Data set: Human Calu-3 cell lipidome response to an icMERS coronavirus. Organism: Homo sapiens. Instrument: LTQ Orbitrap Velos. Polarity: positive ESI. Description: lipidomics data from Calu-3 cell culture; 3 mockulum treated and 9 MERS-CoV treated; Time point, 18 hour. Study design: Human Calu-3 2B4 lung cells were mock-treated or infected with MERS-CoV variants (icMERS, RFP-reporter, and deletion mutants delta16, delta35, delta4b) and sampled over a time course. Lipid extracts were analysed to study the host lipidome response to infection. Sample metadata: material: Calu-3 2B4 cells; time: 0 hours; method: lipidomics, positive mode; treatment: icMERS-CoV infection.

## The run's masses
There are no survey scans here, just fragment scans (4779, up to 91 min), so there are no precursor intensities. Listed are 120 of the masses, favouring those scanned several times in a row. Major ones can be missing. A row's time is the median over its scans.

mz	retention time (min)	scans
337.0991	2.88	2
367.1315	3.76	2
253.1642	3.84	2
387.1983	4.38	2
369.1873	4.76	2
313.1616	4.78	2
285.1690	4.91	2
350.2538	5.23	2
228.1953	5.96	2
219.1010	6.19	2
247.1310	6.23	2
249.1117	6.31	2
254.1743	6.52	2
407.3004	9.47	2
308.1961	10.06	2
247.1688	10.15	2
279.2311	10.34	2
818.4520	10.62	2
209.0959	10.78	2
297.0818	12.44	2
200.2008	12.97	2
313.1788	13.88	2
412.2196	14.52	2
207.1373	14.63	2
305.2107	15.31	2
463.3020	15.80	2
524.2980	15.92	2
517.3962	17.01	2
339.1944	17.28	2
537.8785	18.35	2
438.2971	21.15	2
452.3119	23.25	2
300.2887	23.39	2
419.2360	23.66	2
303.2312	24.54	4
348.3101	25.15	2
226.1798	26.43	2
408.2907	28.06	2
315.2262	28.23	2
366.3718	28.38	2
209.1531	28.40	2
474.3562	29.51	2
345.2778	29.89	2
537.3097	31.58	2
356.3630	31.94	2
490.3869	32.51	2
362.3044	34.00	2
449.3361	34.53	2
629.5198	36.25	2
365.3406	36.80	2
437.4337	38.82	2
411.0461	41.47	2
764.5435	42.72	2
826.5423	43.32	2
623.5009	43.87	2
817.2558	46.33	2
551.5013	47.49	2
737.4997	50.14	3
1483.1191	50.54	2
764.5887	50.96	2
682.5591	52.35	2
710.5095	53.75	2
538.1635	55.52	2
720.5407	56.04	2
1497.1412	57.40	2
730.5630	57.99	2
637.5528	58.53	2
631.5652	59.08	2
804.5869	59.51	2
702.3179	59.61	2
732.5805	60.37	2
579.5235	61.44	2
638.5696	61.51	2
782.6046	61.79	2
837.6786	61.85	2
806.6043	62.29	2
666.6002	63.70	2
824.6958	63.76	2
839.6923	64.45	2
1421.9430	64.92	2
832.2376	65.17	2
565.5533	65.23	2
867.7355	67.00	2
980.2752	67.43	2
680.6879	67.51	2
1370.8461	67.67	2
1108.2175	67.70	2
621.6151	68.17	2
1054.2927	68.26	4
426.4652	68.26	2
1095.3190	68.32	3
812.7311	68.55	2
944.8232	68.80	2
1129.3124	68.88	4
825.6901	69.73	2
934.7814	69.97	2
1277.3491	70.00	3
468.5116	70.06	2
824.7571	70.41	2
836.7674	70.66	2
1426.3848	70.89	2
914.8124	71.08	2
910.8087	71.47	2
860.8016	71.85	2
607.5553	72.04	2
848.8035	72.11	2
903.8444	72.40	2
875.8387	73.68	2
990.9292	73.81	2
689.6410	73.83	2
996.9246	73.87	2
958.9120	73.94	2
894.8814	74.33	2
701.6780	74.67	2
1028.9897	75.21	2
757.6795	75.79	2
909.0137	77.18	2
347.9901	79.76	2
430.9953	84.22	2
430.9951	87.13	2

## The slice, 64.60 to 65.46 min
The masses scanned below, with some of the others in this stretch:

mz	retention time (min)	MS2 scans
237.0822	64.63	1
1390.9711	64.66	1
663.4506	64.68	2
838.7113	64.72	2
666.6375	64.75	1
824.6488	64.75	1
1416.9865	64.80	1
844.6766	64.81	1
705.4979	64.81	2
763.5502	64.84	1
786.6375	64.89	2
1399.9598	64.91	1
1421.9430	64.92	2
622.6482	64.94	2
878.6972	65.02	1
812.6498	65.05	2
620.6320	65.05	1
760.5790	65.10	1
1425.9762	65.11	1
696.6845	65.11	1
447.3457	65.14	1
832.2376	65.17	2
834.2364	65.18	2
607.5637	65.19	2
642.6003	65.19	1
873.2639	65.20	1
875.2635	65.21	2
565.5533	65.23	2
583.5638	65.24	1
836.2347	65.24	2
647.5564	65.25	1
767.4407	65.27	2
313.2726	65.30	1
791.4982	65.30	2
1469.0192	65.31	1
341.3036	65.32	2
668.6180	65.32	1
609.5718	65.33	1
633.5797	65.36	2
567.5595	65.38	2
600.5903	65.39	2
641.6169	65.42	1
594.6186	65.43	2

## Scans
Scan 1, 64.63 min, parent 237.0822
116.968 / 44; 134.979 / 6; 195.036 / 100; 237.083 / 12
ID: Reads as inorganic or metal-containing ion.

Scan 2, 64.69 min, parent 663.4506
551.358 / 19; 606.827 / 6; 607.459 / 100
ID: Composition C42H64O4P+; not identified further. A better scan would help confirm this.

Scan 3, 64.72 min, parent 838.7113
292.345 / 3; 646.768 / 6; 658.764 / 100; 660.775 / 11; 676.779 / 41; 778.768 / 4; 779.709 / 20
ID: Composition C50H96NO8+; not identified further. A better scan would help confirm this. Much of the strong signal is not assigned to this ion.

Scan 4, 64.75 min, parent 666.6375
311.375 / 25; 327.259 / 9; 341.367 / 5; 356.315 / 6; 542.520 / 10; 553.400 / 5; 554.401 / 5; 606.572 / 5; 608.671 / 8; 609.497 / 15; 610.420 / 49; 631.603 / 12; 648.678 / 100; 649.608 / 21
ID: Tentative composition C42H84NO4+. Much of the strong signal is not assigned to this ion.

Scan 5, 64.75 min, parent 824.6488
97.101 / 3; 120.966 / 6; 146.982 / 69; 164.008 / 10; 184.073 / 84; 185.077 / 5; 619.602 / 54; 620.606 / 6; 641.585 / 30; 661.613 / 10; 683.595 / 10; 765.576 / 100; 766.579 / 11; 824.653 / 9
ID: Tentatively the lipid PC O-38:1 (C46H92NO7P, [M+Na]+).
Peaks: m/z 824.653 C46H92NNaO7P+ (precursor); m/z 765.576 C43H83NaO7P+ (C3H9N lost); m/z 164.008 C2H8NNaO4P+; m/z 146.982 C2H5NaO4P+

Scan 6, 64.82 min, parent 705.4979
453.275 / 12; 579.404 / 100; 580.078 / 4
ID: Tentative composition C45H70O4P+. A better scan would help confirm this. Much of the strong signal is not assigned to this ion.

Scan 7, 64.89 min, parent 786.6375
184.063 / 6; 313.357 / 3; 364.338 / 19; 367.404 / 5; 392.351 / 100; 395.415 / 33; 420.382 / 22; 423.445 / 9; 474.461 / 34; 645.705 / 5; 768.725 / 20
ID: Tentatively the lipid PE O-40:2 (C45H88NO7P, [M+H]+). A better scan would help confirm this.
Peaks: m/z 420.382 C27H50NO2+; m/z 392.351 C25H46NO2+

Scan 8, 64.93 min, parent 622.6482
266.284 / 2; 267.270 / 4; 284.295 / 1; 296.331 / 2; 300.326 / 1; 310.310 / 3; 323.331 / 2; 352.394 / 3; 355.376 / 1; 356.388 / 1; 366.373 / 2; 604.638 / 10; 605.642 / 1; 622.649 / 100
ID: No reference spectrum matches. No formula scored well. Precursor loses H2O to 604.638.

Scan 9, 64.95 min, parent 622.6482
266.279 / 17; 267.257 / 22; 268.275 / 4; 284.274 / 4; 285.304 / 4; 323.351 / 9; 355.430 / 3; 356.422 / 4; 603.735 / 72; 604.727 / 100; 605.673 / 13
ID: Tentative composition C41H84NO2+.

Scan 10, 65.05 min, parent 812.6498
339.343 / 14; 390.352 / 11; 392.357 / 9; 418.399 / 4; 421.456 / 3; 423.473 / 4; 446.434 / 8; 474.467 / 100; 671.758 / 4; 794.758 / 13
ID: C47H91NO7P+; most likely C47H90NO7P as [M+H]+. No structure assigned. Class: Glycerophospholipids. A better scan would help confirm this.
Peaks: m/z 474.467 C32H60NO+; m/z 446.434 C30H56NO+

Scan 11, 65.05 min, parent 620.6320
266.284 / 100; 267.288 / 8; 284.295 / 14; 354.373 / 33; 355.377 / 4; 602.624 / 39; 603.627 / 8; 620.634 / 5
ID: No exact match. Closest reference: Cer 40:1;O2 ([M+H]+ 622.6133), shifted by -1.9793 (+CH2 -O). Likely C41H81NO2, observed as [M+H]+. The link is tentative.
Peaks: m/z 620.634 C41H82NO2+ (precursor); m/z 602.624 C41H80NO+ (H2O lost); m/z 354.373 C23H48NO+; m/z 284.295 C18H38NO+; m/z 266.284 C18H36N+

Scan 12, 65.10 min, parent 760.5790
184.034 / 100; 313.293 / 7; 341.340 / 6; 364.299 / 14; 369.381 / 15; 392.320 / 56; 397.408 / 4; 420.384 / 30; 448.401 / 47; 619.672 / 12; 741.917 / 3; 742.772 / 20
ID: Tentative composition C42H83NO8P+. A better scan would help confirm this.

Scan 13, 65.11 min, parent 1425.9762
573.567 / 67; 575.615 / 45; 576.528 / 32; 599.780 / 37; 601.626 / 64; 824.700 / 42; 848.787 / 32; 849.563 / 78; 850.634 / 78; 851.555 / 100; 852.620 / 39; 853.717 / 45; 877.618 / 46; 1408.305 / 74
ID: Tentative composition C79H143O17P2+. Another ion of the same compound would help confirm this. Much of the strong signal is not assigned to this ion.

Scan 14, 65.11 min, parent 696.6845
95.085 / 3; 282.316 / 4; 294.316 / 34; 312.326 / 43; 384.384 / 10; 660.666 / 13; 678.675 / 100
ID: C44H90NO4+; most likely C44H89NO4 as [M+H]+. No structure assigned. Class: Sphingolipids.
Peaks: m/z 678.675 C44H88NO3+ (H2O lost); m/z 660.666 C44H86NO2+ (2 H2O lost); m/z 384.384 C24H50NO2+; m/z 312.326 C20H42NO+; m/z 294.316 C20H40N+; m/z 282.316 C19H40N+

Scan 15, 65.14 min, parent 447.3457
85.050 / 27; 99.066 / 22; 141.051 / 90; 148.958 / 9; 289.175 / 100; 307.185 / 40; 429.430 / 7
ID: Tentative composition C28H47O4+. A better scan would help confirm this. Much of the strong signal is not assigned to this ion.

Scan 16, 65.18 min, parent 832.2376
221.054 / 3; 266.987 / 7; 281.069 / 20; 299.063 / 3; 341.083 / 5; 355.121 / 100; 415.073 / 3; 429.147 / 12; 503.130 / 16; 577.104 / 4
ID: Reads as siloxane background ion. A better scan would help confirm this.

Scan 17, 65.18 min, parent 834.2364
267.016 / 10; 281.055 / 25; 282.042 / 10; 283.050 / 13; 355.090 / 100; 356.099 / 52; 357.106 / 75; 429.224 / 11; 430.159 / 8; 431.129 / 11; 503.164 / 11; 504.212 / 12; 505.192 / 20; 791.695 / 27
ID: Reads as siloxane background ion. A better scan would help confirm this.

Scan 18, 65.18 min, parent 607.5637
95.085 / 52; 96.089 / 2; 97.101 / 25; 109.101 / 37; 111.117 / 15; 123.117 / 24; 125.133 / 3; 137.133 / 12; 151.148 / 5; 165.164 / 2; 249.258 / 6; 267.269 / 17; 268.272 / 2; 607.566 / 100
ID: Composition C39H75O4+; not identified further.
Peaks: m/z 607.566 C39H75O4+ (precursor); m/z 267.269 C18H35O+; m/z 249.258 C18H33+; m/z 165.164 C12H21+; m/z 151.148 C11H19+; m/z 137.133 C10H17+; m/z 125.133 C9H17+; m/z 123.117 C9H15+; m/z 111.117 C8H15+; m/z 109.101 C8H13+; m/z 97.101 C7H13+; m/z 95.085 C7H11+

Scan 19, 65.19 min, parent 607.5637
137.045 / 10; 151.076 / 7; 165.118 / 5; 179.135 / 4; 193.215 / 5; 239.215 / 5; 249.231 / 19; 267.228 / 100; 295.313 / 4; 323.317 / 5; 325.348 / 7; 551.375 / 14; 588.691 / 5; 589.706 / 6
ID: Composition C39H75O4+; not identified further. A better scan would help confirm this.

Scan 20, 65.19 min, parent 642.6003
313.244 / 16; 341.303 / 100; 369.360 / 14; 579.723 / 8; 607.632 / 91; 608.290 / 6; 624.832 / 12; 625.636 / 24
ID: Tentative composition C39H80NO5+. A better scan would help confirm this.

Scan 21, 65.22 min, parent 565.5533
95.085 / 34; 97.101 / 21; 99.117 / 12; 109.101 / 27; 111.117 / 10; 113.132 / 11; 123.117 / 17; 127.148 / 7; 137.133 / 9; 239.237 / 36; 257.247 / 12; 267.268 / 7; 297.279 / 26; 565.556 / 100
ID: Tentative composition C37H73O3+. Another ion of the same compound would help confirm this.
Peaks: m/z 565.556 C37H73O3+ (precursor); m/z 297.279 C19H37O2+; m/z 267.268 C18H35O+; m/z 257.247 C16H33O2+; m/z 239.237 C16H31O+; m/z 137.133 C10H17+; m/z 127.148 C9H19+; m/z 123.117 C9H15+; m/z 113.132 C8H17+; m/z 111.117 C8H15+; m/z 109.101 C8H13+; m/z 99.117 C7H15+; m/z 97.101 C7H13+; m/z 95.085 C7H11+

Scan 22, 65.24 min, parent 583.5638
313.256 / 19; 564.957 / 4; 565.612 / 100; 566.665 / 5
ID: Tentative composition C37H75O4+. A better scan would help confirm this.

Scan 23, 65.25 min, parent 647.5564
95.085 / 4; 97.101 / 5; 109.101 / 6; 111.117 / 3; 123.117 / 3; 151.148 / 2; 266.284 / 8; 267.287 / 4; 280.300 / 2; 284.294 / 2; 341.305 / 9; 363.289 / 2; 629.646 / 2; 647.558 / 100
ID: C39H76NaO5+; most likely C39H76O5 as [M+Na]+. No structure assigned. Class: Glycerolipids.
Peaks: m/z 647.558 C39H76NaO5+ (precursor); m/z 341.305 C21H41O3+; m/z 151.148 C11H19+; m/z 123.117 C9H15+; m/z 111.117 C8H15+; m/z 109.101 C8H13+; m/z 97.101 C7H13+; m/z 95.085 C7H11+

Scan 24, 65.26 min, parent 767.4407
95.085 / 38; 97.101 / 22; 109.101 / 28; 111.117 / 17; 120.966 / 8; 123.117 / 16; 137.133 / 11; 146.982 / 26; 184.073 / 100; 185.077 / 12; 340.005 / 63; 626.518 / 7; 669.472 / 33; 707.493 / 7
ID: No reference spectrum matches. No formula scored well. By mass alone: 137.133 C10H17+, 123.117 C9H15+, 111.117 C8H15+, 109.101 C8H13+, 97.101 C7H13+, 95.085 C7H11+.

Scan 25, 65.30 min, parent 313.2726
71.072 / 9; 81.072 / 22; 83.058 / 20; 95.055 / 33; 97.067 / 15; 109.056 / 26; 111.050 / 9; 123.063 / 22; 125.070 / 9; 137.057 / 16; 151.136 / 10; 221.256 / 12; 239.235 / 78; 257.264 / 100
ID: Tentative composition C19H37O3+. A better scan would help confirm this. Much of the strong signal is not assigned to this ion.

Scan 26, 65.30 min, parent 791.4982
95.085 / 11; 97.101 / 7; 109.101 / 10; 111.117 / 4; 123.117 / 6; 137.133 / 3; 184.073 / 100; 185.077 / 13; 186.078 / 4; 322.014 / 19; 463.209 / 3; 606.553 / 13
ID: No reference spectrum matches. No formula scored well. By mass alone: 123.117 C9H15+, 109.101 C8H13+, 97.101 C7H13+, 95.085 C7H11+.

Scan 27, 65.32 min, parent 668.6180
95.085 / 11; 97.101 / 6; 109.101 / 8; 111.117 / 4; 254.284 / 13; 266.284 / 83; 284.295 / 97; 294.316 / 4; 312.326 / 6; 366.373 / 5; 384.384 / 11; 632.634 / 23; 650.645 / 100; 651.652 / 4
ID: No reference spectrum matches. No formula scored well. By mass alone: 109.101 C8H13+, 97.101 C7H13+, 95.085 C7H11+.

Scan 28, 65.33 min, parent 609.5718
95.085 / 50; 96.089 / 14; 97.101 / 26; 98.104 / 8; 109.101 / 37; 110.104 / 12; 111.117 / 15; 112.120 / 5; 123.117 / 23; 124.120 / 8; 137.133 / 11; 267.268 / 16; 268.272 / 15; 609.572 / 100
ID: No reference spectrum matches. No formula scored well. By mass alone: 137.133 C10H17+, 123.117 C9H15+, 111.117 C8H15+, 109.101 C8H13+, 97.101 C7H13+, 95.085 C7H11+.

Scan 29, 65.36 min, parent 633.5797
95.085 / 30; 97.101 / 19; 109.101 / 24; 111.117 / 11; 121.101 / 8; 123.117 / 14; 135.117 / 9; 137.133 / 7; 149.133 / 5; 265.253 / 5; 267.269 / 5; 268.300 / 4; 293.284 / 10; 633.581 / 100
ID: Tentative composition C41H77O4+.
Peaks: m/z 633.581 C41H77O4+ (precursor); m/z 293.284 C20H37O+; m/z 267.269 C18H35O+; m/z 265.253 C18H33O+; m/z 149.133 C11H17+; m/z 137.133 C10H17+; m/z 135.117 C10H15+; m/z 123.117 C9H15+; m/z 121.101 C9H13+; m/z 111.117 C8H15+; m/z 109.101 C8H13+; m/z 97.101 C7H13+; m/z 95.085 C7H11+

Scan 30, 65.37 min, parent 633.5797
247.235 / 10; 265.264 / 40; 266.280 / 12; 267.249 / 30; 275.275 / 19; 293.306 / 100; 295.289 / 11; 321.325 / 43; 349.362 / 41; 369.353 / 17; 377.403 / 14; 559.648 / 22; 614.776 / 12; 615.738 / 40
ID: Tentative composition C41H77O4+. A better scan would help confirm this.

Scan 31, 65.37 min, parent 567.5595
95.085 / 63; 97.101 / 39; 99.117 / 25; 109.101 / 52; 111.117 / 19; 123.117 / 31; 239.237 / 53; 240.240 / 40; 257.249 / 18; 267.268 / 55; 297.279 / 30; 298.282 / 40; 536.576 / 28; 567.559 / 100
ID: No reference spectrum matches. No formula scored well. By mass alone: 123.117 C9H15+, 111.117 C8H15+, 109.101 C8H13+, 99.117 C7H15+, 97.101 C7H13+, 95.085 C7H11+.

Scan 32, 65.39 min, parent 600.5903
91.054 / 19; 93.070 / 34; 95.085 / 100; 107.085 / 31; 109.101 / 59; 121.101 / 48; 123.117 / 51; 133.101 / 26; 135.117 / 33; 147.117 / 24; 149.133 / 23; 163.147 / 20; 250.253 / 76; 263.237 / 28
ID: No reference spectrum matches. Formula candidates: C37H78NO4+ 0.81. Top candidate: [M+NH4]+ of C37H74O4. Assuming C37H78NO4+: assigned product ions: 263.237 C18H31O+, 250.253 C17H32N+, 163.147 C12H19+, 149.133 C11H17+, 147.117 C11H15+, 135.117 C10H15+, 133.101 C10H13+, 123.117 C9H15+, 121.101 C9H13+, 109.101 C8H13+, 107.085 C8H11+, 95.085 C7H11+, 93.070 C7H9+, 91.054 C7H7+.

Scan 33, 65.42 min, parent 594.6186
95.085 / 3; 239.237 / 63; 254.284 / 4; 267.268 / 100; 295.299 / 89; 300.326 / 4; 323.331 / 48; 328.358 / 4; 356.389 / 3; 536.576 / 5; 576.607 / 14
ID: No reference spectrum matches. Formula candidates: C39H80NO2+ 0.86. Top candidate: [M+H]+ of C39H79NO2. Assuming C39H80NO2+: assigned product ions: 576.607 C39H78NO+, 536.576 C36H74NO+, 323.331 C22H43O+, 295.299 C20H39O+, 267.268 C18H35O+, 239.237 C16H31O+.

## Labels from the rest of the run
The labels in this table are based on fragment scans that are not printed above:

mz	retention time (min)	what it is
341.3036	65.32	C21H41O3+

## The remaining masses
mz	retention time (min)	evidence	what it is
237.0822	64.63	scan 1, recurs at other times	probably an inorganic or metal-containing ion (perhaps background, or a peak's tail)
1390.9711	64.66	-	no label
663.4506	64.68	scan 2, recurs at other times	probably C42H64O4P+ (perhaps background, or a peak's tail)
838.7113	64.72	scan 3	probably C50H96NO8+ (the spectrum may be mixed)
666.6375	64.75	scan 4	tentatively C42H84NO4+ (the spectrum may be mixed)
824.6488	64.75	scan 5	tentatively PC O-38:1, C46H92NO7P [M+Na]+
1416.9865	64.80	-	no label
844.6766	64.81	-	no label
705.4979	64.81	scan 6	tentatively C45H70O4P+ (the spectrum may be mixed)
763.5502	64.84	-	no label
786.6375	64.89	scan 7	tentatively PE O-40:2, C45H88NO7P [M+H]+
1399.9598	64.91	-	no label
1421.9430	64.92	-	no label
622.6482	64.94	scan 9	tentatively C41H84NO2+
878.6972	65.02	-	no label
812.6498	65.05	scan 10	probably C47H90NO7P [M+H]+
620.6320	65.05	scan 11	probably C41H81NO2 [M+H]+
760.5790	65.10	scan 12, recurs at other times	tentatively C42H83NO8P+ (perhaps background, or a peak's tail)
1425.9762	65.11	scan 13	tentatively C79H143O17P2+ (the spectrum may be mixed)
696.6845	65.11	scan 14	probably C44H89NO4 [M+H]+
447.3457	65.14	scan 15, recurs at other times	tentatively C28H47O4+ (the spectrum may be mixed) (perhaps background, or a peak's tail)
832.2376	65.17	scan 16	probably a siloxane background ion
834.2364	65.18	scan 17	probably a siloxane background ion
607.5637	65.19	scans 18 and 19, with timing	probably [M+H-H2O]+ of the molecule that gives 647.5564 (C39H76O5)
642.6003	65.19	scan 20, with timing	probably [M+NH4]+ of the molecule that gives 647.5564 (C39H76O5)
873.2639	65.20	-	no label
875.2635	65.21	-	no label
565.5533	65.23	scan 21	tentatively C37H73O3+
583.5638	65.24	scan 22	tentatively C37H75O4+
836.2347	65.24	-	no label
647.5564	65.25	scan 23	probably C39H76O5 [M+Na]+
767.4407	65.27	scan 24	no label
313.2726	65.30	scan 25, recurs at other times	tentatively C19H37O3+ (the spectrum may be mixed) (perhaps background, or a peak's tail)
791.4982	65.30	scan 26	no label
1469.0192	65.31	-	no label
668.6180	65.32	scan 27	no label
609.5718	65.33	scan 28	no label
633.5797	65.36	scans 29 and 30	tentatively C41H77O4+
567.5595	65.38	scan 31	no label
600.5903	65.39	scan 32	no label
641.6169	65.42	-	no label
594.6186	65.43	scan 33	no label

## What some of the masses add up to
- At 65.25 min, 3 masses probably come from one molecule, C39H76O5: 647.5564 [M+Na]+, 642.6003 [M+NH4]+ and 607.5637 [M+H-H2O]+.